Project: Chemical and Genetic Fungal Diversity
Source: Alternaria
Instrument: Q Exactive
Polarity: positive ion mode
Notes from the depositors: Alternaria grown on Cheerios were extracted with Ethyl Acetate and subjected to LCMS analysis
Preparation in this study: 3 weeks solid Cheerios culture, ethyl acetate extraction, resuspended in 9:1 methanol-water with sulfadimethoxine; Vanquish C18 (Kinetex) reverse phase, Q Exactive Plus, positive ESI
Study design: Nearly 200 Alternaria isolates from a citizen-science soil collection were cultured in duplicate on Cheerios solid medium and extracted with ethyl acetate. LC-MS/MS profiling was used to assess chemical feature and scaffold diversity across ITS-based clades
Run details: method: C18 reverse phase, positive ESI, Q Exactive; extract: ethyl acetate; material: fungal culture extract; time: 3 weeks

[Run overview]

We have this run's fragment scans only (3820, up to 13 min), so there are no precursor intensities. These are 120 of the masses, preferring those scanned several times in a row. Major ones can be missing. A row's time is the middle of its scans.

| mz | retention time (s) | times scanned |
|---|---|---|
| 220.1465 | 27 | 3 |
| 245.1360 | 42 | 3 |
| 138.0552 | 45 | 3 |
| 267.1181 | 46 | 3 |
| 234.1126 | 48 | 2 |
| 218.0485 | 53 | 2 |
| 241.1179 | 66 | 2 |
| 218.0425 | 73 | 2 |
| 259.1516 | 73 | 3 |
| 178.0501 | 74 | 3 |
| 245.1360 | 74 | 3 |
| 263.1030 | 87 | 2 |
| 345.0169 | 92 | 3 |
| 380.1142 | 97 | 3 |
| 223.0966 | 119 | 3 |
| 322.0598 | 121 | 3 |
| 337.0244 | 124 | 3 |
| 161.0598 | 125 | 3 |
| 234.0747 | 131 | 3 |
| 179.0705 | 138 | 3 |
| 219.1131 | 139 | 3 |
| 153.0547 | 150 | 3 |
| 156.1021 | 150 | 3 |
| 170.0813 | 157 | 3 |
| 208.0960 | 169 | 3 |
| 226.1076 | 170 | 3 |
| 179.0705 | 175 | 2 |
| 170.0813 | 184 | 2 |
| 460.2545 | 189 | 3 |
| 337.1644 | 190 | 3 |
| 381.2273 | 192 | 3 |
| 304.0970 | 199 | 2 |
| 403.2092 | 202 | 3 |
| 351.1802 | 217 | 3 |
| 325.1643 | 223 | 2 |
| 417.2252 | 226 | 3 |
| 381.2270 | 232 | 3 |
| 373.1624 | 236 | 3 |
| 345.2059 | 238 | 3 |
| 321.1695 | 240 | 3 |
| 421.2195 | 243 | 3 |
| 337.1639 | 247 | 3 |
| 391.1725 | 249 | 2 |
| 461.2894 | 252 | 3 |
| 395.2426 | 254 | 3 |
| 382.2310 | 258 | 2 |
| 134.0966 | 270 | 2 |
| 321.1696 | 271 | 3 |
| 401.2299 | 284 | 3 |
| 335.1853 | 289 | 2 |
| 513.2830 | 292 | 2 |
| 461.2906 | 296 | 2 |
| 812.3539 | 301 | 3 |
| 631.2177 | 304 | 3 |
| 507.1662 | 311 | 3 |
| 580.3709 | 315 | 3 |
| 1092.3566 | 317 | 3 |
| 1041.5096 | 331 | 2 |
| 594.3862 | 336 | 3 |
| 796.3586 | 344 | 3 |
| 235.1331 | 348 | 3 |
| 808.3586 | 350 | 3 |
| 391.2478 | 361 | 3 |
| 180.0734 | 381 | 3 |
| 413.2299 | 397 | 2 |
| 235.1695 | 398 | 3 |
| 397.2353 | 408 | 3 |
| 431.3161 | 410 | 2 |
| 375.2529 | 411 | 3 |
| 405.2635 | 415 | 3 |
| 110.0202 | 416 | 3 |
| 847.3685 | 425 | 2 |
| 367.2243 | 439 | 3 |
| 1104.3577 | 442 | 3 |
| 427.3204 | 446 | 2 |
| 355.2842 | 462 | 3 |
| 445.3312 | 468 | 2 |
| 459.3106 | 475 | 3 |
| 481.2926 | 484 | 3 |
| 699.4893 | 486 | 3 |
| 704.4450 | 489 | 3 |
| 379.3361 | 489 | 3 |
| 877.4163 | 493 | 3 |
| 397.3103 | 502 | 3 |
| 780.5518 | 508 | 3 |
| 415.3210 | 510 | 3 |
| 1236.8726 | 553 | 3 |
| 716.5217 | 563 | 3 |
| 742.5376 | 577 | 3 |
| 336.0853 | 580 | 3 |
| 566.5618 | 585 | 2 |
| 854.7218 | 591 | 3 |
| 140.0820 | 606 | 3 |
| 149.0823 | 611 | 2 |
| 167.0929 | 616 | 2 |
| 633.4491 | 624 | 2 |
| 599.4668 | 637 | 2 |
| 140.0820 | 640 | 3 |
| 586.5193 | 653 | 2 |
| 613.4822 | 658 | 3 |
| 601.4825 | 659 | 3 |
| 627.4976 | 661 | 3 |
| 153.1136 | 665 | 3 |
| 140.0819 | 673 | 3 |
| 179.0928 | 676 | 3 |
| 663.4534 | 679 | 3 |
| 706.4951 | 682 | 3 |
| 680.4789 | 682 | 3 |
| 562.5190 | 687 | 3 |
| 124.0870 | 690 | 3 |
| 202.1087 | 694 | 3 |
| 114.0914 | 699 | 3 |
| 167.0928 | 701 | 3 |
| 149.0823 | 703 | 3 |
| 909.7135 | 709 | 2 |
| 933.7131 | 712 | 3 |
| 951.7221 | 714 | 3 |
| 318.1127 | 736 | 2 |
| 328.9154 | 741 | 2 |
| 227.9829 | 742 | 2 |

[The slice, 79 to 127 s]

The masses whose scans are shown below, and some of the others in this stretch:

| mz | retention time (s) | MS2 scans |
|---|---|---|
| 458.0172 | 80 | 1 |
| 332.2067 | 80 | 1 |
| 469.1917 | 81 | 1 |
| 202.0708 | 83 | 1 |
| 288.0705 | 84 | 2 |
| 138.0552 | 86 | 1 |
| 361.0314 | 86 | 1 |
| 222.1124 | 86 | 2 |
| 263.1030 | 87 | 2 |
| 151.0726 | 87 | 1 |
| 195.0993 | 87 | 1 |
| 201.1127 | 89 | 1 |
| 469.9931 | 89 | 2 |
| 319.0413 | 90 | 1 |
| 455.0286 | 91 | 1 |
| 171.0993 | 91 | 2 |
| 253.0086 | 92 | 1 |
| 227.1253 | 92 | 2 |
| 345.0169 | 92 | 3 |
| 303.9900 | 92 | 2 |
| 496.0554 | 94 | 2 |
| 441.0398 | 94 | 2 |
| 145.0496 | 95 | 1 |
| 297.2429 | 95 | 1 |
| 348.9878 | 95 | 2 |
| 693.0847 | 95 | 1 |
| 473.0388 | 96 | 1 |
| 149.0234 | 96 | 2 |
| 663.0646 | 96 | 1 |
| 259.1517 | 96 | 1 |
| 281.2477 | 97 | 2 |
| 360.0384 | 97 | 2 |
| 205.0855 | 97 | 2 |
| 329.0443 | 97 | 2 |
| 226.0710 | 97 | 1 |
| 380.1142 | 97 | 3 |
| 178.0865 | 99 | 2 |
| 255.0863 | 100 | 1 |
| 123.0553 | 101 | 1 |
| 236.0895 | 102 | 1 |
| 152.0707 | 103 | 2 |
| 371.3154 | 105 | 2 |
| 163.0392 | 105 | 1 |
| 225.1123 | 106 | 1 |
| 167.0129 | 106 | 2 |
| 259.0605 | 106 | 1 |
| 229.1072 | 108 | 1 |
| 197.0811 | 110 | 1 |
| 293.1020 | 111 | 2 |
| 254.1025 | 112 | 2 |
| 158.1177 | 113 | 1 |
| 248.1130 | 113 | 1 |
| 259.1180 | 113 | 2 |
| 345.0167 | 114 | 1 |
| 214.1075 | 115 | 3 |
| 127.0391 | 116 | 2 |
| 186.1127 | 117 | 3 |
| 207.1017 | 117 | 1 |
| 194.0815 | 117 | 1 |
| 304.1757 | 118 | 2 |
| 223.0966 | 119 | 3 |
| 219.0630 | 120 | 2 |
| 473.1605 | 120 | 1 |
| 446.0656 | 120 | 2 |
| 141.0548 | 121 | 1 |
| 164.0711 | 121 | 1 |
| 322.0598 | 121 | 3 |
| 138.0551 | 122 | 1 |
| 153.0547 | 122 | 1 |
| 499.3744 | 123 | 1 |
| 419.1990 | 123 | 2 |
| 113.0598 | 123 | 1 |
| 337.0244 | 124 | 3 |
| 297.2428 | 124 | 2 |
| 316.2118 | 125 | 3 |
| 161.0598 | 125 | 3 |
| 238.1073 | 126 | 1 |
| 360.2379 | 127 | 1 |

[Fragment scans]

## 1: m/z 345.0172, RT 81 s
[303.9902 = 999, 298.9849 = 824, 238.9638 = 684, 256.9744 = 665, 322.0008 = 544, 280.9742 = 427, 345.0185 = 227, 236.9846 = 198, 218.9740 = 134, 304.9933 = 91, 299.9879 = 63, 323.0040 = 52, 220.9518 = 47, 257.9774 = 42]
Likely inorganic or metal-containing ion. Confidence 0.80.

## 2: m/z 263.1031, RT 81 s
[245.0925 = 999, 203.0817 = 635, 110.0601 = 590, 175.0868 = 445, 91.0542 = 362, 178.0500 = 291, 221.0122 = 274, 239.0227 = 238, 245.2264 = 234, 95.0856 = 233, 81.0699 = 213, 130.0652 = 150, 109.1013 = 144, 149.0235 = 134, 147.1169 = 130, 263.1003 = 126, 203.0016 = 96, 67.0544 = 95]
Likely formula C13H14N2O4 ([M+H]+, ion C13H15N2O4+). Confidence 0.93. Likely class: Carboxylic acids and derivatives.
Annotated peaks:
263.1003 C13H15N2O4+ precursor
245.0925 C13H13N2O3+ loss of H2O
203.0817 C11H11N2O2+ loss of C2H4O2
178.0500 C9H8NO3+ loss of C4H7NO
175.0868 C10H11N2O+ loss of C3H4O3
149.0235 C8H5O3+ loss of C5H10N2O
147.1169 C11H15+ loss of C2N2O4
130.0652 C9H8N+ loss of C4H7NO4
110.0601 C6H8NO+ loss of C7H7NO3
95.0856 C7H11+ loss of C6H4N2O4
91.0542 C7H7+ loss of C6H8N2O4
81.0699 C6H9+ loss of C7H6N2O4
67.0544 C5H7+ loss of C8H8N2O4
Possible structures for C13H14N2O4 [M+H]+ (probability):
O=C(O)CC1NC(=O)C(Cc2ccccc2)NC1=O (46%)
not listed (54%)

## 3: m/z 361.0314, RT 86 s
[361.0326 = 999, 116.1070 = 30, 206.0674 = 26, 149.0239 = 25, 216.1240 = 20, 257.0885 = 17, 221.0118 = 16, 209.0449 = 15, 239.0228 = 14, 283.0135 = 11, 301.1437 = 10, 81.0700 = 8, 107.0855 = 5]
By mass alone: 116.1070 C6H14NO+, 107.0855 C8H11+, 81.0700 C6H9+.

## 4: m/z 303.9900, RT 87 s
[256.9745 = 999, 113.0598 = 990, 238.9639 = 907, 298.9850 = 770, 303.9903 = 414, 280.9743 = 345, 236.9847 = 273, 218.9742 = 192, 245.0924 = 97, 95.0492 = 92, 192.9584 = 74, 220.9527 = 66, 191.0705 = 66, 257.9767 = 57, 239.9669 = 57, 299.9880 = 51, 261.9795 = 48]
Best ion formula, uncertain: C13H9Cl2NNaO2+. Another ion of the same compound would help confirm this.

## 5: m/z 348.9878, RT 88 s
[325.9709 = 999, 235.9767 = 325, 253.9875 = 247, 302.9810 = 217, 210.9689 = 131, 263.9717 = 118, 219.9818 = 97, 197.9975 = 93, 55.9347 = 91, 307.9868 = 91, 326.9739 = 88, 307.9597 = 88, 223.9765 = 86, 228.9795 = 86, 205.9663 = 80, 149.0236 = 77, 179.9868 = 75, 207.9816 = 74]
Likely inorganic or metal-containing ion. Confidence 0.80.

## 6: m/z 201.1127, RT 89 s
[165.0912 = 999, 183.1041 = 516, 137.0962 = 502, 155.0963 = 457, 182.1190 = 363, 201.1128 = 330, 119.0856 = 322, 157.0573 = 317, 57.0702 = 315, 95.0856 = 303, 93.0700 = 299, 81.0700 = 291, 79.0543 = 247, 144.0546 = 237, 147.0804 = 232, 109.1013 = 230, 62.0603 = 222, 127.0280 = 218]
Losses from the precursor: 2 H2O to 165.0912, 3 H2O to 147.0804, CH2O2 + H2O to 137.0962. By mass alone: 137.0962 C9H13O+, 109.1013 C8H13+, 95.0856 C7H11+, 93.0700 C7H9+, 81.0700 C6H9+, 79.0543 C6H7+, 62.0603 C2H8NO+, 57.0702 C4H9+.

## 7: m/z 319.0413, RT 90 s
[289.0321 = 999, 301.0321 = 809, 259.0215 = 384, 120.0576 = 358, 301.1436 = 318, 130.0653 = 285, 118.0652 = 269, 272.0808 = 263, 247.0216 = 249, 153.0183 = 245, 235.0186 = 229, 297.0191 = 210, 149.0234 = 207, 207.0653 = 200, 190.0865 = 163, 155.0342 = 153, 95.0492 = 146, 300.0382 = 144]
Likely metal adduct ion. Confidence 0.62.

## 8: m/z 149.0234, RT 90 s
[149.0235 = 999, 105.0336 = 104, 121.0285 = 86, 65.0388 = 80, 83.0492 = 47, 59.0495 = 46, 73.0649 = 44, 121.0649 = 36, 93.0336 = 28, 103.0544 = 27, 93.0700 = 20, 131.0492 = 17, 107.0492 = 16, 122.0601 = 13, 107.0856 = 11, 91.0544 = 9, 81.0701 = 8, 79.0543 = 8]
Ion formula C8H5O3+; adduct and structure open. Confidence 1.00.
Annotated peaks:
149.0235 C8H5O3+ precursor
121.0285 C7H5O2+ loss of CO
105.0336 C7H5O+ loss of CO2
93.0336 C6H5O+ loss of C2O2
65.0388 C5H5+ loss of C3O3

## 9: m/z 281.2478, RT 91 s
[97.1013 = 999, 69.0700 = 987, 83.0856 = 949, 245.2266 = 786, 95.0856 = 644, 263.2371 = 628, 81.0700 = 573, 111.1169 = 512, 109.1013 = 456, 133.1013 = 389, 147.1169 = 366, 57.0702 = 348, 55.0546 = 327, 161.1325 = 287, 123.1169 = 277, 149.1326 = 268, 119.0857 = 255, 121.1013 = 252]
Ion formula C18H33O2+; adduct and structure open. Confidence 1.00. Likely class: Fatty Acyls.
Annotated peaks:
263.2371 C18H31O+ loss of H2O
245.2266 C18H29+ loss of 2 H2O
149.1326 C11H17+ loss of C7H16O2
147.1169 C11H15+
133.1013 C10H13+
123.1169 C9H15+ loss of C9H18O2
121.1013 C9H13+ loss of C9H20O2
119.0857 C9H11+
111.1169 C8H15+ loss of C10H18O2
109.1013 C8H13+ loss of C10H20O2
97.1013 C7H13+ loss of C11H20O2
95.0856 C7H11+ loss of C11H22O2
83.0856 C6H11+ loss of C12H22O2
81.0700 C6H9+
69.0700 C5H9+
57.0702 C4H9+
55.0546 C4H7+

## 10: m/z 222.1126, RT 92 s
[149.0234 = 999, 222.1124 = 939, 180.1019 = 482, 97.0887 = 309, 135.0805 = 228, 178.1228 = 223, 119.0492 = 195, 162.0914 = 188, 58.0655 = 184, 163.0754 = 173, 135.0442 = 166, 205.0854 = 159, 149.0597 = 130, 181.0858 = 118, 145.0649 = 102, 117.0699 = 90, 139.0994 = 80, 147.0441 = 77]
Ion formula C12H16NO3+; adduct and structure open. Confidence 1.00.
Annotated peaks:
222.1124 C12H16NO3+ precursor
205.0854 C12H13O3+ loss of NH3
181.0858 C10H13O3+ loss of C2H3N
180.1019 C10H14NO2+ loss of C2H2O
178.1228 C11H16NO+ loss of CO2
163.0754 C10H11O2+ loss of C2H5NO
162.0914 C10H12NO+ loss of C2H4O2
149.0597 C9H9O2+ loss of C3H7NO
149.0234 C8H5O3+ loss of C4H11N
147.0441 C9H7O2+ loss of C3H9NO
145.0649 C10H9O+ loss of C2H7NO2
135.0805 C9H11O+ loss of C3H5NO2
135.0442 C8H7O2+ loss of C4H9NO
119.0492 C8H7O+ loss of C4H9NO2
117.0699 C9H9+ loss of C3H7NO3
58.0655 C3H8N+ loss of C9H8O3

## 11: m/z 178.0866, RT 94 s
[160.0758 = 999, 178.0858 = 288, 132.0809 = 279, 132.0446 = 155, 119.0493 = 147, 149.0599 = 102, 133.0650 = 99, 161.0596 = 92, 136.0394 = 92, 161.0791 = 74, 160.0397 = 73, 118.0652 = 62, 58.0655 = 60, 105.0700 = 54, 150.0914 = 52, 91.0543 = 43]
Ion formula C10H12NO2+; adduct and structure open. Confidence 1.00.
Annotated peaks:
178.0858 C10H12NO2+ precursor
161.0596 C10H9O2+ loss of NH3
160.0758 C10H10NO+ loss of H2O
150.0914 C9H12NO+ loss of CO
149.0599 C9H9O2+ loss of CH3N
136.0394 C7H6NO2+ loss of C3H6
133.0650 C9H9O+ loss of CH3NO
132.0809 C9H10N+ loss of CH2O2
132.0446 C8H6NO+ loss of C2H6O
119.0493 C8H7O+ loss of C2H5NO
118.0652 C8H8N+ loss of C2H4O2
105.0700 C8H9+ loss of C2H3NO2
91.0543 C7H7+ loss of C3H5NO2
58.0655 C3H8N+ loss of C7H4O2
Possible structures for C10H11NO2 [M+H]+ (probability):
5-Hydroxytryptophol, OCCc1c[nH]c2ccc(O)cc12 (11%)
2-(1H-indol-3-yl)ethane-1,1-diol, OC(O)Cc1c[nH]c2ccccc12 (4%)
not listed (85%)

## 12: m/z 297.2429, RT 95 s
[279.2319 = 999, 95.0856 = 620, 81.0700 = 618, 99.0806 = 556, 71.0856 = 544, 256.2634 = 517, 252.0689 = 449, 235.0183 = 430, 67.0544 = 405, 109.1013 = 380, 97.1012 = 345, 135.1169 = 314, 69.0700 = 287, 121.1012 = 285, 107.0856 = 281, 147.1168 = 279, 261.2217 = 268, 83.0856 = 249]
Ion formula C18H33O3+; adduct and structure open. Confidence 1.00.
Annotated peaks:
279.2319 C18H31O2+ loss of H2O
261.2217 C18H29O+ loss of 2 H2O
147.1168 C11H15+
135.1169 C10H15+ loss of C8H18O3
121.1012 C9H13+ loss of C9H20O3
109.1013 C8H13+ loss of C10H20O3
107.0856 C8H11+ loss of C10H22O3
99.0806 C6H11O+ loss of C12H22O2
97.1012 C7H13+
95.0856 C7H11+
83.0856 C6H11+
81.0700 C6H9+
71.0856 C5H11+
69.0700 C5H9+
67.0544 C5H7+

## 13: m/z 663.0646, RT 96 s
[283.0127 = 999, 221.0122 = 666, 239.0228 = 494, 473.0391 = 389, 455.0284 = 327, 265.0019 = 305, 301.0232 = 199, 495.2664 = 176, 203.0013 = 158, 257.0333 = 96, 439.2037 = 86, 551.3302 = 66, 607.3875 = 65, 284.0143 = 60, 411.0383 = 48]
Formula candidates: C28H23O17S+, score 0.10.

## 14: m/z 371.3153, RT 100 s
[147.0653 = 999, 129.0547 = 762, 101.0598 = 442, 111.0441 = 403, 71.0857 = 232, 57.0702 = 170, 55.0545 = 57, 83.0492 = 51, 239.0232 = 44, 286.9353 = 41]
[M+H]+, C22H42O4, CCCCC(CC)COC(=O)CCCCC(=O)OCC(CC)CCCC, Di(2-ethylhexyl) adipate [level 2]. Compound class: Lipids and lipid-like molecules / Fatty Acyls.
Annotated peaks:
147.0653 C6H11O4+
129.0547 C6H9O3+
111.0441 C6H7O2+
101.0598 C5H9O2+
71.0857 C5H11+
57.0702 C4H9+
55.0545 C4H7+

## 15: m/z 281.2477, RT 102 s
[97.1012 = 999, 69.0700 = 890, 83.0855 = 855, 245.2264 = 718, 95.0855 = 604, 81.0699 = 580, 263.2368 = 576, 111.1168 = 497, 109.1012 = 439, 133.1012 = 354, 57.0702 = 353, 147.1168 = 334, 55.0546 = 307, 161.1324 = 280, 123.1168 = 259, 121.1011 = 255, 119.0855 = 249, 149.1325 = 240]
Ion formula C18H33O2+; adduct and structure open. Confidence 1.00. Likely class: Fatty Acyls.
Annotated peaks:
263.2368 C18H31O+ loss of H2O
245.2264 C18H29+ loss of 2 H2O
149.1325 C11H17+ loss of C7H16O2
147.1168 C11H15+
133.1012 C10H13+
123.1168 C9H15+ loss of C9H18O2
121.1011 C9H13+ loss of C9H20O2
119.0855 C9H11+
111.1168 C8H15+ loss of C10H18O2
109.1012 C8H13+ loss of C10H20O2
97.1012 C7H13+ loss of C11H20O2
95.0855 C7H11+ loss of C11H22O2
83.0855 C6H11+ loss of C12H22O2
81.0699 C6H9+
69.0700 C5H9+
57.0702 C4H9+
55.0546 C4H7+

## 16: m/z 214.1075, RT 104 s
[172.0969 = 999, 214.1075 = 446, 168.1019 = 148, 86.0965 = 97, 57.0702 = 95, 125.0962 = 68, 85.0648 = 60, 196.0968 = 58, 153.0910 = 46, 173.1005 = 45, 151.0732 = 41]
Likely formula C10H15NO4 ([M+H]+, ion C10H16NO4+). Confidence 0.78.
Annotated peaks:
214.1075 C10H16NO4+ precursor
196.0968 C10H14NO3+ loss of H2O
172.0969 C8H14NO3+ loss of C2H2O
168.1019 C9H14NO2+ loss of CH2O2
153.0910 C9H13O2+ loss of CH3NO2
125.0962 C8H13O+ loss of C2H3NO3
86.0965 C5H12N+ loss of C5H4O4
85.0648 C5H9O+ loss of C5H7NO3
57.0702 C4H9+ loss of C6H7NO4

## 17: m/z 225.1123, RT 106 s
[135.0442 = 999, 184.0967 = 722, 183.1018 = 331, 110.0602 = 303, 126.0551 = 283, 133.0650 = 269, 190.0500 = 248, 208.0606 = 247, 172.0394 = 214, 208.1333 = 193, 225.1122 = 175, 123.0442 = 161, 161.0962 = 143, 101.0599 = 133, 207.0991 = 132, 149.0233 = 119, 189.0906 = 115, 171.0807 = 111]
Likely formula C12H16O4 ([M+H]+, ion C12H17O4+). Confidence 0.92.
Annotated peaks:
225.1122 C12H17O4+ precursor
189.0906 C12H13O2+ loss of 2 H2O
183.1018 C10H15O3+ loss of C2H2O
171.0807 C12H11O+ loss of 3 H2O
161.0962 C11H13O+ loss of CH2O2 + H2O
135.0442 C8H7O2+ loss of C4H10O2
133.0650 C9H9O+ loss of C3H8O3
123.0442 C7H7O2+ loss of C5H10O2
101.0599 C5H9O2+ loss of C7H8O2
Possible structures for C12H16O4 [M+H]+ (probability):
1-(1,3-Dihydro-4-hydroxy-1-isobenzofuran, CC(O)C(O)CC1OCc2c(O)cccc21 (6%)
Vaccinol L, CC(O)C(O)CCc1cccc(O)c1C=O (5%)
not listed (89%)

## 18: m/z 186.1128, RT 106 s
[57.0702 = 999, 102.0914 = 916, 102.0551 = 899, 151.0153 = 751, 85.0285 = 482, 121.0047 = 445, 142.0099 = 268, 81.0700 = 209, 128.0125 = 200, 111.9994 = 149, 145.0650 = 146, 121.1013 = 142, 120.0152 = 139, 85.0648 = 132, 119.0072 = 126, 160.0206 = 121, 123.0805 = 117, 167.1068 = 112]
Ion formula C9H16NO3+; adduct and structure open. Confidence 0.96.
Annotated peaks:
123.0805 C8H11O+ loss of CH5NO2
102.0914 C5H12NO+ loss of C4H4O2
102.0551 C4H8NO2+ loss of C5H8O
85.0648 C5H9O+ loss of C4H7NO2
85.0285 C4H5O2+ loss of C5H11NO
81.0700 C6H9+ loss of C3H7NO3
57.0702 C4H9+ loss of C5H7NO3

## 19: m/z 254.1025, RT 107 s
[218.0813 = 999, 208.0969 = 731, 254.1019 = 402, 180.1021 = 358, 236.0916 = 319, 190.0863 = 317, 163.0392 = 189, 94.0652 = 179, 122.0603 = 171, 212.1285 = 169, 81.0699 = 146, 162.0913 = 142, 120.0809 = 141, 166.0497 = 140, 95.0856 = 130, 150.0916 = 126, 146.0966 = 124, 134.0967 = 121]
Likely formula C12H15NO5 ([M+H]+, ion C12H16NO5+). Confidence 0.80.
Annotated peaks:
254.1019 C12H16NO5+ precursor
236.0916 C12H14NO4+ loss of H2O
218.0813 C12H12NO3+ loss of 2 H2O
208.0969 C11H14NO3+ loss of CH2O2
190.0863 C11H12NO2+ loss of CH2O2 + H2O
180.1021 C10H14NO2+ loss of C2H2O3
166.0497 C8H8NO3+ loss of C4H8O2
163.0392 C9H7O3+ loss of C3H9NO2
162.0913 C10H12NO+ loss of C2H4O4
150.0916 C9H12NO+ loss of C3H4O4
146.0966 C10H12N+ loss of C2H4O5
134.0967 C9H12N+ loss of C3H4O5
122.0603 C7H8NO+ loss of C5H8O4
120.0809 C8H10N+ loss of C4H6O5
95.0856 C7H11+ loss of C5H5NO5
94.0652 C6H8N+ loss of C6H8O5
81.0699 C6H9+ loss of C6H7NO5

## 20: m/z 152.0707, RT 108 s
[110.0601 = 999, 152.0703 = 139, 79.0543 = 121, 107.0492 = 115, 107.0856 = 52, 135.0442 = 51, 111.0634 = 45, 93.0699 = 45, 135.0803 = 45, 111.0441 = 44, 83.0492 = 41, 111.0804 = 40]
Ion formula C8H10NO2+; adduct and structure open. Confidence 1.00.
Annotated peaks:
152.0703 C8H10NO2+ precursor
135.0442 C8H7O2+ loss of NH3
111.0441 C6H7O2+ loss of C2H3N
110.0601 C6H8NO+ loss of C2H2O
107.0492 C7H7O+ loss of CH3NO
93.0699 C7H9+ loss of CHNO2
83.0492 C5H7O+ loss of C3H3NO
79.0543 C6H7+ loss of C2H3NO2

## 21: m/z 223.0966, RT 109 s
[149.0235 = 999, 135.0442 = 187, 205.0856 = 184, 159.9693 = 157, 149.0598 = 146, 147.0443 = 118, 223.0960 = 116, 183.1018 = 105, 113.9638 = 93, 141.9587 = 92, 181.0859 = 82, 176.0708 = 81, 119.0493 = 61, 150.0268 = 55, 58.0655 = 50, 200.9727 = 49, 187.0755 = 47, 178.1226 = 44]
Likely formula C12H14O4 ([M+H]+, ion C12H15O4+). Confidence 0.90. Likely class: Benzene and substituted derivatives.
Annotated peaks:
223.0960 C12H15O4+ precursor
205.0856 C12H13O3+ loss of H2O
187.0755 C12H11O2+ loss of 2 H2O
181.0859 C10H13O3+ loss of C2H2O
149.0598 C9H9O2+ loss of C3H6O2
149.0235 C8H5O3+ loss of C4H10O
147.0443 C9H7O2+ loss of C3H8O2
135.0442 C8H7O2+ loss of C4H8O2
119.0493 C8H7O+ loss of C4H8O3

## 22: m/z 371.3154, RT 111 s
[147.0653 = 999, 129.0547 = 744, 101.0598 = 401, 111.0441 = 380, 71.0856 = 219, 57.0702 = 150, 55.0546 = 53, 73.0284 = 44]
Neutral formula C22H42O4 ([M+H]+); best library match Di(2-ethylhexyl) adipate, SMILES C(CCCC(=O)OCC(CC)CCCC)C(=O)OCC(CC)CCCC. (Fatty Acyls).
Annotated peaks:
147.0653 C6H11O4+
129.0547 C6H9O3+
111.0441 C6H7O2+
101.0598 C5H9O2+
71.0856 C5H11+
57.0702 C4H9+
55.0546 C4H7+

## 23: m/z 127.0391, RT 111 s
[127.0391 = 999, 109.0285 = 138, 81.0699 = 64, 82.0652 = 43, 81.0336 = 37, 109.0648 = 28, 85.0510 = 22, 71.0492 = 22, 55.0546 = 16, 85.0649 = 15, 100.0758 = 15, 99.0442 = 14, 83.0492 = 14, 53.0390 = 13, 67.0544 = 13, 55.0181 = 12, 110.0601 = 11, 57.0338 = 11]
Ion formula C6H7O3+; adduct and structure open. Confidence 1.00.
Annotated peaks:
127.0391 C6H7O3+ precursor
109.0285 C6H5O2+ loss of H2O
99.0442 C5H7O2+ loss of CO
83.0492 C5H7O+ loss of CO2
81.0336 C5H5O+ loss of CH2O2
71.0492 C4H7O+ loss of C2O2
57.0338 C3H5O+ loss of C3H2O2
55.0546 C4H7+ loss of C2O3
55.0181 C3H3O+ loss of C3H4O2
53.0390 C4H5+ loss of C2H2O3

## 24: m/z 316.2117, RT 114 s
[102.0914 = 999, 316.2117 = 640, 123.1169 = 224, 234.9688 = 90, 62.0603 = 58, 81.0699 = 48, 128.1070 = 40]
Likely formula C16H29NO5 ([M+H]+, ion C16H30NO5+). Confidence 0.90. Likely class: Fatty Acyls.
Annotated peaks:
316.2117 C16H30NO5+ precursor
128.1070 C7H14NO+ loss of C9H16O4
123.1169 C9H15+ loss of C7H15NO5
102.0914 C5H12NO+
81.0699 C6H9+
62.0603 C2H8NO+
Possible structures for C16H29NO5 [M+H]+ (probability):
COC(=O)CCC(=O)OCCN1C(C)(C)CC(O)CC1(C)C (11%)
CC1(C)CC(OC(=O)CCCC(=O)O)CC(C)(C)N1CCO (in silico) (3%)
COC(=O)CCC(=O)OC1CC(C)(C)N(CCO)C(C)(C)C1 (in silico) (3%)
not listed (83%)

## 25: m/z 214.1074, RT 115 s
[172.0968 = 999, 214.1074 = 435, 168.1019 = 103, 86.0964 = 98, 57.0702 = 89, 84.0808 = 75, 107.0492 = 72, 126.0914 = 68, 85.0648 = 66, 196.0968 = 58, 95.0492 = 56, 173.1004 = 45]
Ion formula C10H16NO4+; adduct and structure open. Confidence 1.00.
Annotated peaks:
214.1074 C10H16NO4+ precursor
196.0968 C10H14NO3+ loss of H2O
172.0968 C8H14NO3+ loss of C2H2O
168.1019 C9H14NO2+ loss of CH2O2
126.0914 C7H12NO+ loss of C3H4O3
107.0492 C7H7O+ loss of C3H9NO3
95.0492 C6H7O+ loss of C4H9NO3
86.0964 C5H12N+ loss of C5H4O4
85.0648 C5H9O+ loss of C5H7NO3
84.0808 C5H10N+ loss of C5H6O4
57.0702 C4H9+ loss of C6H7NO4

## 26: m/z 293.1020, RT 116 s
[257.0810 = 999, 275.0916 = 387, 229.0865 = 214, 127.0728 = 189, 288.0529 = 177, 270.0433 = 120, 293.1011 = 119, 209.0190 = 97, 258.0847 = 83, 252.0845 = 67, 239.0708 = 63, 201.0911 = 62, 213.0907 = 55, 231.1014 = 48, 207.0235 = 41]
Level 3: C15H16O6 | [M+H]+ | Altenuene or isomer | O(C)c1cc(O)c2c(c1)C1=CC(O)C(O)CC1(C)OC2=O. (Organoheterocyclic compounds / Benzopyrans).
Annotated peaks:
293.1011 C15H17O6+ precursor
275.0916 C15H15O5+ loss of H2O
257.0810 C15H13O4+ loss of 2 H2O
239.0708 C15H11O3+ loss of 3 H2O
231.1014 C14H15O3+ loss of CH2O3
229.0865 C14H13O3+ loss of CH2O2 + H2O
213.0907 C14H13O2+ loss of CH4O4

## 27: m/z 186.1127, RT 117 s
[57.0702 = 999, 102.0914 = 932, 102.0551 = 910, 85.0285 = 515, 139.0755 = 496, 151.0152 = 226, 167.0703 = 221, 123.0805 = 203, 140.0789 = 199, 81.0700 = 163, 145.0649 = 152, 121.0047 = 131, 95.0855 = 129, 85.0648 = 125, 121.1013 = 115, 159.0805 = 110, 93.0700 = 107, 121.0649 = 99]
Ion formula C9H16NO3+; adduct and structure open. Confidence 0.96.
Annotated peaks:
139.0755 C8H11O2+ loss of CH5NO
123.0805 C8H11O+ loss of CH5NO2
121.0649 C8H9O+
102.0914 C5H12NO+ loss of C4H4O2
102.0551 C4H8NO2+ loss of C5H8O
95.0855 C7H11+ loss of C2H5NO3
93.0700 C7H9+ loss of C2H7NO3
85.0648 C5H9O+ loss of C4H7NO2
85.0285 C4H5O2+ loss of C5H11NO
81.0700 C6H9+ loss of C3H7NO3
57.0702 C4H9+ loss of C5H7NO3

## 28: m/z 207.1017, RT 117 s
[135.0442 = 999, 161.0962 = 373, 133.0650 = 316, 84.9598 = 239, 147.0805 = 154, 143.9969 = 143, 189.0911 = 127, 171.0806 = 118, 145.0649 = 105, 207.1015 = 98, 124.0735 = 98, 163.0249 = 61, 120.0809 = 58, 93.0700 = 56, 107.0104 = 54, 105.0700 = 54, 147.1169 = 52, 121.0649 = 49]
Ion formula C12H15O3+; adduct and structure open. Confidence 0.99.
Annotated peaks:
207.1015 C12H15O3+ precursor
189.0911 C12H13O2+ loss of H2O
171.0806 C12H11O+ loss of 2 H2O
161.0962 C11H13O+ loss of CH2O2
147.0805 C10H11O+ loss of C2H4O2
145.0649 C10H9O+ loss of C2H6O2
135.0442 C8H7O2+ loss of C4H8O
133.0650 C9H9O+ loss of C3H6O2
121.0649 C8H9O+ loss of C4H6O2
105.0700 C8H9+ loss of C4H6O3
93.0700 C7H9+ loss of C5H6O3

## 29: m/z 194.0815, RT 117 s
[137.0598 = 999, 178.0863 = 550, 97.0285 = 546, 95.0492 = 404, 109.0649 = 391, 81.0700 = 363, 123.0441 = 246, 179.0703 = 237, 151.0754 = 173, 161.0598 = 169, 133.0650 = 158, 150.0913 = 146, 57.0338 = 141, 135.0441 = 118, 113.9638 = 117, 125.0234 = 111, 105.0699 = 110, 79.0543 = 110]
Ion formula C10H12NO3+; adduct and structure open. Confidence 0.96.
Annotated peaks:
151.0754 C9H11O2+ loss of HNCO
150.0913 C9H12NO+ loss of CO2
137.0598 C8H9O2+ loss of C2H3NO
135.0441 C8H7O2+ loss of C2H5NO
133.0650 C9H9O+ loss of CH3NO2
125.0234 C6H5O3+ loss of C4H7N
123.0441 C7H7O2+ loss of C3H5NO
109.0649 C7H9O+ loss of C3H3NO2
105.0699 C8H9+ loss of C2H3NO3
97.0285 C5H5O2+ loss of C5H7NO
95.0492 C6H7O+ loss of C4H5NO2
81.0700 C6H9+ loss of C4H3NO3
79.0543 C6H7+ loss of C4H5NO3
57.0338 C3H5O+ loss of C7H7NO2

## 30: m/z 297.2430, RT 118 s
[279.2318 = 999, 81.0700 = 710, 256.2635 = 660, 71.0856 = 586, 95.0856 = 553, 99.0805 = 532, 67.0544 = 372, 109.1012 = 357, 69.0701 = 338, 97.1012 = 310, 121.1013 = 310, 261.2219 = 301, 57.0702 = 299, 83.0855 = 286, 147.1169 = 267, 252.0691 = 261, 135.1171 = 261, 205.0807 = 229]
Ion formula C18H33O3+; adduct and structure open. Confidence 1.00.
Annotated peaks:
279.2318 C18H31O2+ loss of H2O
261.2219 C18H29O+ loss of 2 H2O
147.1169 C11H15+
135.1171 C10H15+ loss of C8H18O3
121.1013 C9H13+ loss of C9H20O3
109.1012 C8H13+ loss of C10H20O3
99.0805 C6H11O+ loss of C12H22O2
97.1012 C7H13+
95.0856 C7H11+
83.0855 C6H11+
81.0700 C6H9+
71.0856 C5H11+
69.0701 C5H9+
67.0544 C5H7+
57.0702 C4H9+

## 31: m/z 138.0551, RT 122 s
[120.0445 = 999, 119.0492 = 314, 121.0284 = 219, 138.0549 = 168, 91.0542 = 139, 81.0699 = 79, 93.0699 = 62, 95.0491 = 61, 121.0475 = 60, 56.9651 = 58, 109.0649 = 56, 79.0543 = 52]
Ion formula C7H8NO2+; adduct and structure open. Confidence 1.00.
Annotated peaks:
138.0549 C7H8NO2+ precursor
121.0284 C7H5O2+ loss of NH3
120.0445 C7H6NO+ loss of H2O
95.0491 C6H7O+ loss of HNCO
79.0543 C6H7+ loss of CHNO2

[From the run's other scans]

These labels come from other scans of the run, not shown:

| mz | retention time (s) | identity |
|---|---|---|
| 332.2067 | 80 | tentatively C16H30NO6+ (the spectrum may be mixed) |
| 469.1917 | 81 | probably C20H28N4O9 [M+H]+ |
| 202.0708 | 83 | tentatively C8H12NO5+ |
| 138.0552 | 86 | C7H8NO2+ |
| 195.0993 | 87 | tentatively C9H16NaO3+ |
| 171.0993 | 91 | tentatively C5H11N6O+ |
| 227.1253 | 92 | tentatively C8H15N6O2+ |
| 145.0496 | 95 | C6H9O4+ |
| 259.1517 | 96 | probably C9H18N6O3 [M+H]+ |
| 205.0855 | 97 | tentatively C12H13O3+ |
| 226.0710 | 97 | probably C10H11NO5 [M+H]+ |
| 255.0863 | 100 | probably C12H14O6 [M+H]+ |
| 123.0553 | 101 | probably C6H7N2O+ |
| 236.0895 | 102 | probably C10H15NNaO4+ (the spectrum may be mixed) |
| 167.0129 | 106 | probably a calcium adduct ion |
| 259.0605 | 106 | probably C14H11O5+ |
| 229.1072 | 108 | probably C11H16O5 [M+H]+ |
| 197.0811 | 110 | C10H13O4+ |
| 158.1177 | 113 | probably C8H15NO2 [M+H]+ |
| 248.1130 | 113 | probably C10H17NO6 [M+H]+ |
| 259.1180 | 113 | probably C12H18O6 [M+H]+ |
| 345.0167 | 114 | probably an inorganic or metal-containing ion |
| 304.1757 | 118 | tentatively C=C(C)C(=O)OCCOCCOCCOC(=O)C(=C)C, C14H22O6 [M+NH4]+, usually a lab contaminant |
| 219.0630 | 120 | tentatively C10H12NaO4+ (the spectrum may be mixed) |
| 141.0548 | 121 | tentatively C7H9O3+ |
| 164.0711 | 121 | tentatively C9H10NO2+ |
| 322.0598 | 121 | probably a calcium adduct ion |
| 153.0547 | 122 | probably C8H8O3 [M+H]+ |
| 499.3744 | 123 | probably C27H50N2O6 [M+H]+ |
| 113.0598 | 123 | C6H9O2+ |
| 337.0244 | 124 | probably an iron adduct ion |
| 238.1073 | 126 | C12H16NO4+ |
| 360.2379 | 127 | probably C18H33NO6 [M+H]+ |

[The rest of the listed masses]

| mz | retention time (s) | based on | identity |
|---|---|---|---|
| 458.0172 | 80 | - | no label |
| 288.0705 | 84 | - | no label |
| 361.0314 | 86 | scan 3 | no label |
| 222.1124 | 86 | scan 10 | C12H16NO3+ |
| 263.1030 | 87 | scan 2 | probably C13H14N2O4 [M+H]+ |
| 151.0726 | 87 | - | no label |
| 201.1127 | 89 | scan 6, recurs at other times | no label (perhaps background, or a peak's tail) |
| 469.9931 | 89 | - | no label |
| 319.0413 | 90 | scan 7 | probably a metal adduct ion |
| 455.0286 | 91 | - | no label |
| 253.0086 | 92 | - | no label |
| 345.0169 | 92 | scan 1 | probably an inorganic or metal-containing ion |
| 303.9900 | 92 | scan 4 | tentatively C13H9Cl2NNaO2+ |
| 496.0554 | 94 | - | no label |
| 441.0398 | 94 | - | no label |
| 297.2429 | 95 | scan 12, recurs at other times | C18H33O3+ (perhaps background, or a peak's tail) |
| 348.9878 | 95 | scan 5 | probably an inorganic or metal-containing ion |
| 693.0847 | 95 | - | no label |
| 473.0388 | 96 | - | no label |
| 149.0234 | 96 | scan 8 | C8H5O3+ |
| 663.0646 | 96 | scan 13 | no label |
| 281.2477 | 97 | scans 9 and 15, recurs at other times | C18H33O2+ (perhaps background, or a peak's tail) |
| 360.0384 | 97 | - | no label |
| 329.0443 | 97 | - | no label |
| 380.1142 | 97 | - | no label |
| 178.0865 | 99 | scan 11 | C10H12NO2+ |
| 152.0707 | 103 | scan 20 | C8H10NO2+ |
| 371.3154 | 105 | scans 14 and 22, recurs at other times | putatively Di(2-ethylhexyl) adipate, C22H42O4 [M+H]+, usually a lab contaminant (perhaps background, or a peak's tail) |
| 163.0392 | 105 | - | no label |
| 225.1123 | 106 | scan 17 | probably C12H16O4 [M+H]+ |
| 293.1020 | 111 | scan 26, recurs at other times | tentatively Altenuene or an isomer, C15H16O6 [M+H]+ (perhaps background, or a peak's tail) |
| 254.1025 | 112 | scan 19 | probably C12H15NO5 [M+H]+ |
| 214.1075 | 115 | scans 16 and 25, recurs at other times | probably C10H15NO4 [M+H]+ (perhaps background, or a peak's tail) |
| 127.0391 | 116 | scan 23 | C6H7O3+ |
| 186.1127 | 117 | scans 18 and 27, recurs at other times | C9H16NO3+ (perhaps background, or a peak's tail) |
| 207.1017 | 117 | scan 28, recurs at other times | C12H15O3+ (perhaps background, or a peak's tail) |
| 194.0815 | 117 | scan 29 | C10H12NO3+ |
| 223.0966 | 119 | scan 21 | probably C12H14O4 [M+H]+ |
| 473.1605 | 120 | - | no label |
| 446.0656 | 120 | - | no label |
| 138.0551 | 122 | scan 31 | C7H8NO2+ |
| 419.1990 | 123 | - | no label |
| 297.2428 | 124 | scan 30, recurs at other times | C18H33O3+ (perhaps background, or a peak's tail) |
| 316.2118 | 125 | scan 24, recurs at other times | probably C16H29NO5 [M+H]+ (perhaps background, or a peak's tail) |
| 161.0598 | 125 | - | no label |